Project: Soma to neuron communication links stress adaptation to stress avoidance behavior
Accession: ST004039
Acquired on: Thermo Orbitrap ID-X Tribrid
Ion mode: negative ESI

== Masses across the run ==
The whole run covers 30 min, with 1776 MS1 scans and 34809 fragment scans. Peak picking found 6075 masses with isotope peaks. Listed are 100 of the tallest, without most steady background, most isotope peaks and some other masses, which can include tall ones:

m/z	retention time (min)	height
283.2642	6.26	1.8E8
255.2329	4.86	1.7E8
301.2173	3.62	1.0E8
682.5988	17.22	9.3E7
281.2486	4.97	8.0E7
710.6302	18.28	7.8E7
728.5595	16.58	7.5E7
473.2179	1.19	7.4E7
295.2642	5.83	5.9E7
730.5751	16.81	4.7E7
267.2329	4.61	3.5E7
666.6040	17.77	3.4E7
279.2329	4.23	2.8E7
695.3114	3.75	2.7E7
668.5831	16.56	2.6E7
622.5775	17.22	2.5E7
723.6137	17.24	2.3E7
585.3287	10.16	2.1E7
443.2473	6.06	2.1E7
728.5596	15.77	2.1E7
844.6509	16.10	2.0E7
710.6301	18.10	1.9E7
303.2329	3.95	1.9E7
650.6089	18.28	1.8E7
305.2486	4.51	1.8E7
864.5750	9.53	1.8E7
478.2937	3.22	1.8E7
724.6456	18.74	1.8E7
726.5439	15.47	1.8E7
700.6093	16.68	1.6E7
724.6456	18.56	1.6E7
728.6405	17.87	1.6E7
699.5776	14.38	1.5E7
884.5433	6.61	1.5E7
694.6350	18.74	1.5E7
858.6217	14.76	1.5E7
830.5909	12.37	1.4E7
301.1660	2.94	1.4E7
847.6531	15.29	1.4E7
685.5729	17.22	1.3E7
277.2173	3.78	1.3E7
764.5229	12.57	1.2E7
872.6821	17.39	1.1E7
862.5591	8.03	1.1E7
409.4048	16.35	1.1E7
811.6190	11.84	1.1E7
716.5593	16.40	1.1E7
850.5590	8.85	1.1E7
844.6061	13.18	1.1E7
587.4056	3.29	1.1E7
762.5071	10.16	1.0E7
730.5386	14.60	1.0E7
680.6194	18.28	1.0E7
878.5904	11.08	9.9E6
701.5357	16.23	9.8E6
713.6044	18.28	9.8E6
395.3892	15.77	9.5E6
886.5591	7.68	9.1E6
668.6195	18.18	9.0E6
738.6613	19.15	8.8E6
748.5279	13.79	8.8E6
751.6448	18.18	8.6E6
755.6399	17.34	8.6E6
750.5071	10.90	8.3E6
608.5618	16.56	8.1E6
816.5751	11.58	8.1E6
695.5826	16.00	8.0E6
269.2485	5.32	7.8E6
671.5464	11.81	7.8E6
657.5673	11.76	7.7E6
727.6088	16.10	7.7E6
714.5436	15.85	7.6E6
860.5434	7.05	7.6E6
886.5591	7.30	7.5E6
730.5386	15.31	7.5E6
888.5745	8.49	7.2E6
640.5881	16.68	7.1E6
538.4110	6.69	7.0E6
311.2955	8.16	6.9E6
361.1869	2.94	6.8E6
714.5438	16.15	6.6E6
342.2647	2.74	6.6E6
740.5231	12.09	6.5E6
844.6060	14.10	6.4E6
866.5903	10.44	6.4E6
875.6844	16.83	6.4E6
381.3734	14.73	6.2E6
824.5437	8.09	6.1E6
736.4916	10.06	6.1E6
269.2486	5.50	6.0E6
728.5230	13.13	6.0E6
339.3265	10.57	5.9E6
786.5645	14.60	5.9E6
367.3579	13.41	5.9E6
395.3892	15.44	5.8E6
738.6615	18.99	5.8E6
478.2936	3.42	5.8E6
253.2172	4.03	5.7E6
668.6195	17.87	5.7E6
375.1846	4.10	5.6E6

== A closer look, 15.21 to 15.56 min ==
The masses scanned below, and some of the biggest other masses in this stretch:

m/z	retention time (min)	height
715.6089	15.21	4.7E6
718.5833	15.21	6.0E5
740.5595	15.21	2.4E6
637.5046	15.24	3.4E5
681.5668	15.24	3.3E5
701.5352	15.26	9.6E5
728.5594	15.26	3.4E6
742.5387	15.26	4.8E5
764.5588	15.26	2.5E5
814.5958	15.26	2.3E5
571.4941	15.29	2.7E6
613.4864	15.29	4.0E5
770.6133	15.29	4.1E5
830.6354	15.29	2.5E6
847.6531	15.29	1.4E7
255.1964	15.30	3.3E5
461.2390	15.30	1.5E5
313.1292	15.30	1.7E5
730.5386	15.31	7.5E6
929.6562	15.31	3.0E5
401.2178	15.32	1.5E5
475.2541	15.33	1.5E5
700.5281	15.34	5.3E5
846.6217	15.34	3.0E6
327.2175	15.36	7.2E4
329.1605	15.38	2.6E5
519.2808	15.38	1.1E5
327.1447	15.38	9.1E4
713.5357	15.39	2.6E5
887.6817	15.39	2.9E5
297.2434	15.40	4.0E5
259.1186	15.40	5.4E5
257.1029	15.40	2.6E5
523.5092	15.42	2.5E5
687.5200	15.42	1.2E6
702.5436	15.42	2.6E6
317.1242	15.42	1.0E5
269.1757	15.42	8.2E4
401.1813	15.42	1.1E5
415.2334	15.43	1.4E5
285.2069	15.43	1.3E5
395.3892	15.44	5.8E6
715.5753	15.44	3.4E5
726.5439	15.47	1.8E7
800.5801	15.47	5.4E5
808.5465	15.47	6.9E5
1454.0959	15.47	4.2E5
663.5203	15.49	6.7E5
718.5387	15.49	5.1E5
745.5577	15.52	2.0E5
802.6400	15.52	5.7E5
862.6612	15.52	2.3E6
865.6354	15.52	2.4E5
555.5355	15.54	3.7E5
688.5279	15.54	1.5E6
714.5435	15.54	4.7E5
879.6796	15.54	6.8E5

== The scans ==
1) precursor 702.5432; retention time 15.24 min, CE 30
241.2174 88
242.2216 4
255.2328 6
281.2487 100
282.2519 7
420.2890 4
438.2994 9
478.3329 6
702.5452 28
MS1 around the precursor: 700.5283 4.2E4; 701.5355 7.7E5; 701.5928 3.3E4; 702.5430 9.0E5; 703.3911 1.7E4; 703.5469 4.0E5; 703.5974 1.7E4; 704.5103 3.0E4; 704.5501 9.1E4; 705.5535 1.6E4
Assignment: C39H77NO7P-; most likely C39H78NO7P as [M-H]-. No structure assigned. Likely class: Glycerophospholipids.
Assigned peaks: m/z 702.5452 C39H77NO7P- precursor; m/z 438.2994 C21H45NO6P-; m/z 420.2890 C21H43NO5P-; m/z 281.2487 C18H33O2-; m/z 255.2328 C16H31O2-; m/z 241.2174 C15H29O2-

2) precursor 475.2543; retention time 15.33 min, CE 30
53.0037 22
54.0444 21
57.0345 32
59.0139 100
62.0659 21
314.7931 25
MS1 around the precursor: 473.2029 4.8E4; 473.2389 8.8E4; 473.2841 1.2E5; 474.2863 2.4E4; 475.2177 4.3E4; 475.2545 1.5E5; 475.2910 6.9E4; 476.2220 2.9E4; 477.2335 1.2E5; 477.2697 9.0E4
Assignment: Tentative composition C23H39O10-. A better scan would help confirm this.
Assigned peaks: m/z 59.0139 C2H3O2-; m/z 57.0345 C3H5O-; m/z 53.0037 C3HO-

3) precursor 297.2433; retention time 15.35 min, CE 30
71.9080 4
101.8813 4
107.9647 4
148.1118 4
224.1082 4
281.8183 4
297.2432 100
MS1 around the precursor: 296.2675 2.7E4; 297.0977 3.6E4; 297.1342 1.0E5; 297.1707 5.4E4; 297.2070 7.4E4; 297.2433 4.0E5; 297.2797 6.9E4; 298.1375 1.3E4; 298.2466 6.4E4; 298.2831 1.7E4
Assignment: Tentative composition C18H33O3-.

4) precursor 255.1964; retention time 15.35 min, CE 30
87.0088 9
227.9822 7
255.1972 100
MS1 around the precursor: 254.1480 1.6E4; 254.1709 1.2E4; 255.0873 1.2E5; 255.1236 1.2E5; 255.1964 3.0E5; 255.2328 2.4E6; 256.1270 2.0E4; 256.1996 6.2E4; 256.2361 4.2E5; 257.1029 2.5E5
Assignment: The ion is C15H27O3-. A better scan would help confirm this. The spectrum may be mixed.
Assigned peaks: m/z 255.1972 C15H27O3- precursor; m/z 87.0088 C3H3O3-

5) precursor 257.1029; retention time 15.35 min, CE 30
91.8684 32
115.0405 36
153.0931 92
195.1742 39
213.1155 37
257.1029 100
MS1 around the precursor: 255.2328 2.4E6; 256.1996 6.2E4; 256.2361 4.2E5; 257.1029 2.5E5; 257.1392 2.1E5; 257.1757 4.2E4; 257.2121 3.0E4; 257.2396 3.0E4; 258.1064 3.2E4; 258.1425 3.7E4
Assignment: Tentative composition C12H17O6-. The spectrum may be mixed.
Possible structures for C12H18O6 [M-H]- (probability): 0.05 CC1(C(=O)O)OC2(CCCCC2)OC1(C)C(=O)O; 0.04 2,6-diacetyl-3-methylheptanedioic acid, CC(=O)C(CCC(C)C(C(C)=O)C(=O)O)C(=O)O; 0.03 5-acetyl-8-acetyloxy-8-oxooctanoic acid, CC(=O)OC(=O)CCC(CCCC(=O)O)C(C)=O; 0.88 other
Assigned peaks: m/z 257.1029 C12H17O6- precursor; m/z 153.0931 C9H13O2-; m/z 115.0405 C5H7O3-

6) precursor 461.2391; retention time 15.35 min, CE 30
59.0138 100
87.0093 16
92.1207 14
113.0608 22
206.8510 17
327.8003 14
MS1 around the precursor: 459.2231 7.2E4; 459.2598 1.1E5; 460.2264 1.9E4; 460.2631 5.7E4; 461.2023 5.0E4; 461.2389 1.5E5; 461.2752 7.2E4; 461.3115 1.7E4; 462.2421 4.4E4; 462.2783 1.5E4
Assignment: Tentative composition C22H37O10-.
Assigned peaks: m/z 113.0608 C6H9O2-; m/z 87.0093 C3H3O3-; m/z 59.0138 C2H3O2-

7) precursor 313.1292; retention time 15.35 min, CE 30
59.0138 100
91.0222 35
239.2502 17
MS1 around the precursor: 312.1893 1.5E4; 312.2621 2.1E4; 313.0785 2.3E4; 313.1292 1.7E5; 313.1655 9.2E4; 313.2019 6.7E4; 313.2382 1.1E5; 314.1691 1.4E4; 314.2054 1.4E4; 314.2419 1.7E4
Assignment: Tentative composition C15H21O7-. A better scan would help confirm this. The spectrum may be mixed.
Assigned peaks: m/z 59.0138 C2H3O2-

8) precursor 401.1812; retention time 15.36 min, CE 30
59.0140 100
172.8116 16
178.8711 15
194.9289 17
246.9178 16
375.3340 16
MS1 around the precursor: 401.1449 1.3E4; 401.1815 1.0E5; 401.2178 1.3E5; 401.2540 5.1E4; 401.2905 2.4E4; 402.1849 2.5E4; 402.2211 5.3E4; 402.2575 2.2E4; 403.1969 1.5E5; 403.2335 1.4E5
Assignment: Tentative composition C19H29O9-. The spectrum may be mixed.
Assigned peaks: m/z 59.0140 C2H3O2-

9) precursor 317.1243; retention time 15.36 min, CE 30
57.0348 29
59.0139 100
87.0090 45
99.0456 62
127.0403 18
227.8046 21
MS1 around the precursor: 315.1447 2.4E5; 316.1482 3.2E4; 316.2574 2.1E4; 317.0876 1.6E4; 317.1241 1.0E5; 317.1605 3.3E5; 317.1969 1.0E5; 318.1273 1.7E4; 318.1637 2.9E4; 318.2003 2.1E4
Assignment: Tentative composition C14H21O8-. The spectrum may be mixed.
Assigned peaks: m/z 127.0403 C6H7O3-; m/z 99.0456 C5H7O2-; m/z 87.0090 C3H3O3-; m/z 59.0139 C2H3O2-; m/z 57.0348 C3H5O-

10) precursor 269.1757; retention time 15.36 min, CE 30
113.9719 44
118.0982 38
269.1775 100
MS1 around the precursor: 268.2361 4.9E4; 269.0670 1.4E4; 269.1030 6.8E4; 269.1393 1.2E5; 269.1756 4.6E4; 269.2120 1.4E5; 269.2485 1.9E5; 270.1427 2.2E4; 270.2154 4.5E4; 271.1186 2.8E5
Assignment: Tentative composition C15H25O4-. A better scan would help confirm this. The spectrum may be mixed.

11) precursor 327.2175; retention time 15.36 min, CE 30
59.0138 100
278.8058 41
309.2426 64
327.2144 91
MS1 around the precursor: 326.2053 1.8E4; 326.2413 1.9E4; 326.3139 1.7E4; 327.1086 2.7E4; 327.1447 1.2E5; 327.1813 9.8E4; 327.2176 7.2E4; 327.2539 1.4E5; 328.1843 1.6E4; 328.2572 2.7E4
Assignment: The ion is C18H31O5-. Another ion of the same compound would help confirm this. The spectrum may be mixed.

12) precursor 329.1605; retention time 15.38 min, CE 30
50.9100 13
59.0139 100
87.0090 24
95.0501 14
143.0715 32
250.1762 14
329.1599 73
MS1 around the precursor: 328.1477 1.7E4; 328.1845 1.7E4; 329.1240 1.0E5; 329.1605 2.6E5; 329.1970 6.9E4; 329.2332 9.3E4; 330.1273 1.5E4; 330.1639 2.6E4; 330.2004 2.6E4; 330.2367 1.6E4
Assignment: The ion is C16H25O7-. A better scan would help confirm this. The spectrum may be mixed.
Assigned peaks: m/z 329.1599 C16H25O7- precursor; m/z 143.0715 C7H11O3-; m/z 95.0501 C6H7O-; m/z 87.0090 C3H3O3-; m/z 59.0139 C2H3O2-

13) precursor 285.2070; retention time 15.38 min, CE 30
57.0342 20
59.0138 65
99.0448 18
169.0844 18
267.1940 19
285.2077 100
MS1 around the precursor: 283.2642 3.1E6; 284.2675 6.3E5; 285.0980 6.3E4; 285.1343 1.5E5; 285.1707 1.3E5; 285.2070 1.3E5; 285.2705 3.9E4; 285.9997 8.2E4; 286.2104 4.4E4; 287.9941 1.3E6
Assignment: C16H29O4-; most likely C16H30O4 as [M-H]-. No structure assigned. The spectrum may be mixed.
Assigned peaks: m/z 285.2077 C16H29O4- precursor; m/z 99.0448 C5H7O2-; m/z 59.0138 C2H3O2-; m/z 57.0342 C3H5O-

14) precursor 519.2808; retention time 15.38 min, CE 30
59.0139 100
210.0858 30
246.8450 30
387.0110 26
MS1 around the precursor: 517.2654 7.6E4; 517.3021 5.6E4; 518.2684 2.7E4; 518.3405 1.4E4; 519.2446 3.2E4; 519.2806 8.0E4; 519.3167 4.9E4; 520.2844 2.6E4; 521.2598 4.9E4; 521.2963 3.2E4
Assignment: Tentative composition C25H43O11-. A better scan would help confirm this. The spectrum may be mixed.
Assigned peaks: m/z 59.0139 C2H3O2-

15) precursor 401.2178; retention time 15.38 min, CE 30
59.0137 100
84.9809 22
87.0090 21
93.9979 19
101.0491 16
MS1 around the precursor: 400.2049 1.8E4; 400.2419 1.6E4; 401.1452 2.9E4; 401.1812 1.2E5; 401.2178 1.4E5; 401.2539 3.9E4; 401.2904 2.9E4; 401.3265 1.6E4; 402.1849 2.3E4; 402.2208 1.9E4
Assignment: Tentative composition C20H33O8-. The spectrum may be mixed.
Assigned peaks: m/z 87.0090 C3H3O3-; m/z 59.0137 C2H3O2-

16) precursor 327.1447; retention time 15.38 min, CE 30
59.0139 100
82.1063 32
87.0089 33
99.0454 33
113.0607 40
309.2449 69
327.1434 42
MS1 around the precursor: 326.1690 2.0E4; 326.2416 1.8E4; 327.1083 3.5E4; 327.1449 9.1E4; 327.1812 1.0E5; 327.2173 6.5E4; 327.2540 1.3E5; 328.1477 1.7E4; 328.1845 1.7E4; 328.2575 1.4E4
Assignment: Tentative composition C16H23O7-. A better scan would help confirm this. The spectrum may be mixed.
Assigned peaks: m/z 327.1434 C16H23O7- precursor; m/z 113.0607 C6H9O2-; m/z 99.0454 C5H7O2-; m/z 87.0089 C3H3O3-; m/z 59.0139 C2H3O2-

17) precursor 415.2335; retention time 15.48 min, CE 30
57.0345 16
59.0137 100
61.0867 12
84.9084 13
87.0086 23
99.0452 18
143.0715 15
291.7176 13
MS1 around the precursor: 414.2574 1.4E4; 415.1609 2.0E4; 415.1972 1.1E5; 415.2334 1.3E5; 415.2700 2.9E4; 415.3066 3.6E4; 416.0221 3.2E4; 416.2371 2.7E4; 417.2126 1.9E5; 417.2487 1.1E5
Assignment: The ion is C21H35O8-.
Assigned peaks: m/z 143.0715 C7H11O3-; m/z 99.0452 C5H7O2-; m/z 87.0086 C3H3O3-; m/z 59.0137 C2H3O2-; m/z 57.0345 C3H5O-

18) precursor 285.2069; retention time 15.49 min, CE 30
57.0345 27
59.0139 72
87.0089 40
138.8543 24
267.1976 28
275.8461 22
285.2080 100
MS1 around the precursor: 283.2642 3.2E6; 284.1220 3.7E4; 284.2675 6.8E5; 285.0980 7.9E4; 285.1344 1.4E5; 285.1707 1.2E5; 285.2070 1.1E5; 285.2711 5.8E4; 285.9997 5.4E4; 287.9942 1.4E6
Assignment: The ion is C16H29O4-.
Assigned peaks: m/z 285.2080 C16H29O4- precursor; m/z 87.0089 C3H3O3-; m/z 59.0139 C2H3O2-; m/z 57.0345 C3H5O-

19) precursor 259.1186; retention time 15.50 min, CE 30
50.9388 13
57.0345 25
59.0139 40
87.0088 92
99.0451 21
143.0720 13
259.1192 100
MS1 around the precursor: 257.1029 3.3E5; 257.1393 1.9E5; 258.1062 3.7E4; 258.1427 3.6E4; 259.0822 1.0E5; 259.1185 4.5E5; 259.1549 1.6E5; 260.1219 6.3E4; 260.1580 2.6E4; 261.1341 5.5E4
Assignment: The ion is C12H19O6-.
Assigned peaks: m/z 259.1192 C12H19O6- precursor; m/z 143.0720 C7H11O3-; m/z 99.0451 C5H7O2-; m/z 87.0088 C3H3O3-; m/z 59.0139 C2H3O2-; m/z 57.0345 C3H5O-

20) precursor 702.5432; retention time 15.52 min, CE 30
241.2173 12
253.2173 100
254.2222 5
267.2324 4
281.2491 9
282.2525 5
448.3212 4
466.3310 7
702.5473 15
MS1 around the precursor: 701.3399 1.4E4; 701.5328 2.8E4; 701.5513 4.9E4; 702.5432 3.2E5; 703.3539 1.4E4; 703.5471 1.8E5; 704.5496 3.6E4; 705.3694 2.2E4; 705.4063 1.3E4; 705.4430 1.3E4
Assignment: [M-H]- of PC O-31:1, C39H78NO7P.
Assigned peaks: m/z 702.5473 C39H77NO7P- precursor; m/z 466.3310 C23H49NO6P-; m/z 281.2491 C18H33O2-; m/z 253.2173 C16H29O2-; m/z 241.2173 C15H29O2-

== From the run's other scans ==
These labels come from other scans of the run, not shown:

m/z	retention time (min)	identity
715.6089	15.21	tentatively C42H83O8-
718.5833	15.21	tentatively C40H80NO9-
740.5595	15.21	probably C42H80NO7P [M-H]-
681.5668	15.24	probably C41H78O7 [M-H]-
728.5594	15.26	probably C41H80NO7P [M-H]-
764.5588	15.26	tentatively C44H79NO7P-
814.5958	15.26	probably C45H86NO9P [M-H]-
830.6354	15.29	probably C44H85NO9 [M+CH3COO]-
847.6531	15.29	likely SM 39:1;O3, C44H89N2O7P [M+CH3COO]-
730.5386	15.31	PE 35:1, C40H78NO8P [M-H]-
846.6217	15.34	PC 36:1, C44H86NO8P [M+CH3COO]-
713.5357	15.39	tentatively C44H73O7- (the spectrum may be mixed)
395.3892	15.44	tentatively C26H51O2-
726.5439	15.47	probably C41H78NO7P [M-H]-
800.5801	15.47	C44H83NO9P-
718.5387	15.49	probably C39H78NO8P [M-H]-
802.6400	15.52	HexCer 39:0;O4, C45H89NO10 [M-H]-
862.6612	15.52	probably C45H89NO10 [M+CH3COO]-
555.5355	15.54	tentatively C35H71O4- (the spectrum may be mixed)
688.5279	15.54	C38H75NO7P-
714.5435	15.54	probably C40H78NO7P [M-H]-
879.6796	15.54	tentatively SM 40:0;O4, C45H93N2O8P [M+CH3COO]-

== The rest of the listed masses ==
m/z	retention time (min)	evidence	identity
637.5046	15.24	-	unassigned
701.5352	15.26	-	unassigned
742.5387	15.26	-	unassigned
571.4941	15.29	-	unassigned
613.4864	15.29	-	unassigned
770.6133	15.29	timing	probably [M-H]- of the molecule that gives 830.6354 (C44H85NO9)
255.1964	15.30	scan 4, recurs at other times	probably C15H27O3- (the spectrum may be mixed) (perhaps background, or a peak's tail)
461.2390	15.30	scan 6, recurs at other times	tentatively C22H37O10- (perhaps background, or a peak's tail)
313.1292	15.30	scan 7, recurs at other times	tentatively C15H21O7- (the spectrum may be mixed) (perhaps background, or a peak's tail)
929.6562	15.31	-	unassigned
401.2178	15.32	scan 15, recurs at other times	tentatively C20H33O8- (the spectrum may be mixed) (perhaps background, or a peak's tail)
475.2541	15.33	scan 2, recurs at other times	tentatively C23H39O10- (perhaps background, or a peak's tail)
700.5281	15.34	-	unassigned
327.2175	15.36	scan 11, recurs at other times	probably C18H31O5- (the spectrum may be mixed) (perhaps background, or a peak's tail)
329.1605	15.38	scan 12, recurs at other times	probably C16H25O7- (the spectrum may be mixed) (perhaps background, or a peak's tail)
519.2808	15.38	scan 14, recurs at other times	tentatively C25H43O11- (the spectrum may be mixed) (perhaps background, or a peak's tail)
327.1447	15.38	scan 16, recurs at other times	tentatively C16H23O7- (the spectrum may be mixed) (perhaps background, or a peak's tail)
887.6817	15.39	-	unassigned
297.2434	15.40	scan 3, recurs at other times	tentatively C18H33O3- (perhaps background, or a peak's tail)
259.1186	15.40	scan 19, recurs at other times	C12H19O6- (perhaps background, or a peak's tail)
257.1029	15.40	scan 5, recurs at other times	tentatively C12H17O6- (the spectrum may be mixed) (perhaps background, or a peak's tail)
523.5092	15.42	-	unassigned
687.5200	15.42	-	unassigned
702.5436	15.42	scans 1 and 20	PC O-31:1, C39H78NO7P [M-H]-
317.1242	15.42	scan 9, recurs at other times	tentatively C14H21O8- (the spectrum may be mixed) (perhaps background, or a peak's tail)
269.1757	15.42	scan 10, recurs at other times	tentatively C15H25O4- (the spectrum may be mixed) (perhaps background, or a peak's tail)
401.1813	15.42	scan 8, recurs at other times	tentatively C19H29O9- (the spectrum may be mixed) (perhaps background, or a peak's tail)
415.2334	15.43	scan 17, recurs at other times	C21H35O8- (perhaps background, or a peak's tail)
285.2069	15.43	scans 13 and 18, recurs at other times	probably C16H30O4 [M-H]- (the spectrum may be mixed) (perhaps background, or a peak's tail)
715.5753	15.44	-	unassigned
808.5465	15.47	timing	probably [M-H+CH3COONa]- of the molecule that gives 726.5439 (C41H78NO7P)
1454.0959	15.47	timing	probably [2M-H]- of the molecule that gives 726.5439 (C41H78NO7P)
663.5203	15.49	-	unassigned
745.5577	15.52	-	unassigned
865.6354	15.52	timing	probably [M+NO3]- of the molecule that gives 802.6400 (HexCer 39:0;O4)

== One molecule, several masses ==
- At 15.29 min, 2 masses probably come from one molecule, C44H85NO9: 830.6354 [M+CH3COO]- and 770.6133 [M-H]-.
- At 15.47 min, 3 masses probably come from one molecule, C41H78NO7P: 726.5439 [M-H]-, 808.5465 [M-H+CH3COONa]- and 1454.0959 [2M-H]-.
- At 15.52 min, 2 masses probably come from one molecule, HexCer 39:0;O4 (C45H89NO10): 802.6400 [M-H]- and 865.6354 [M+NO3]-.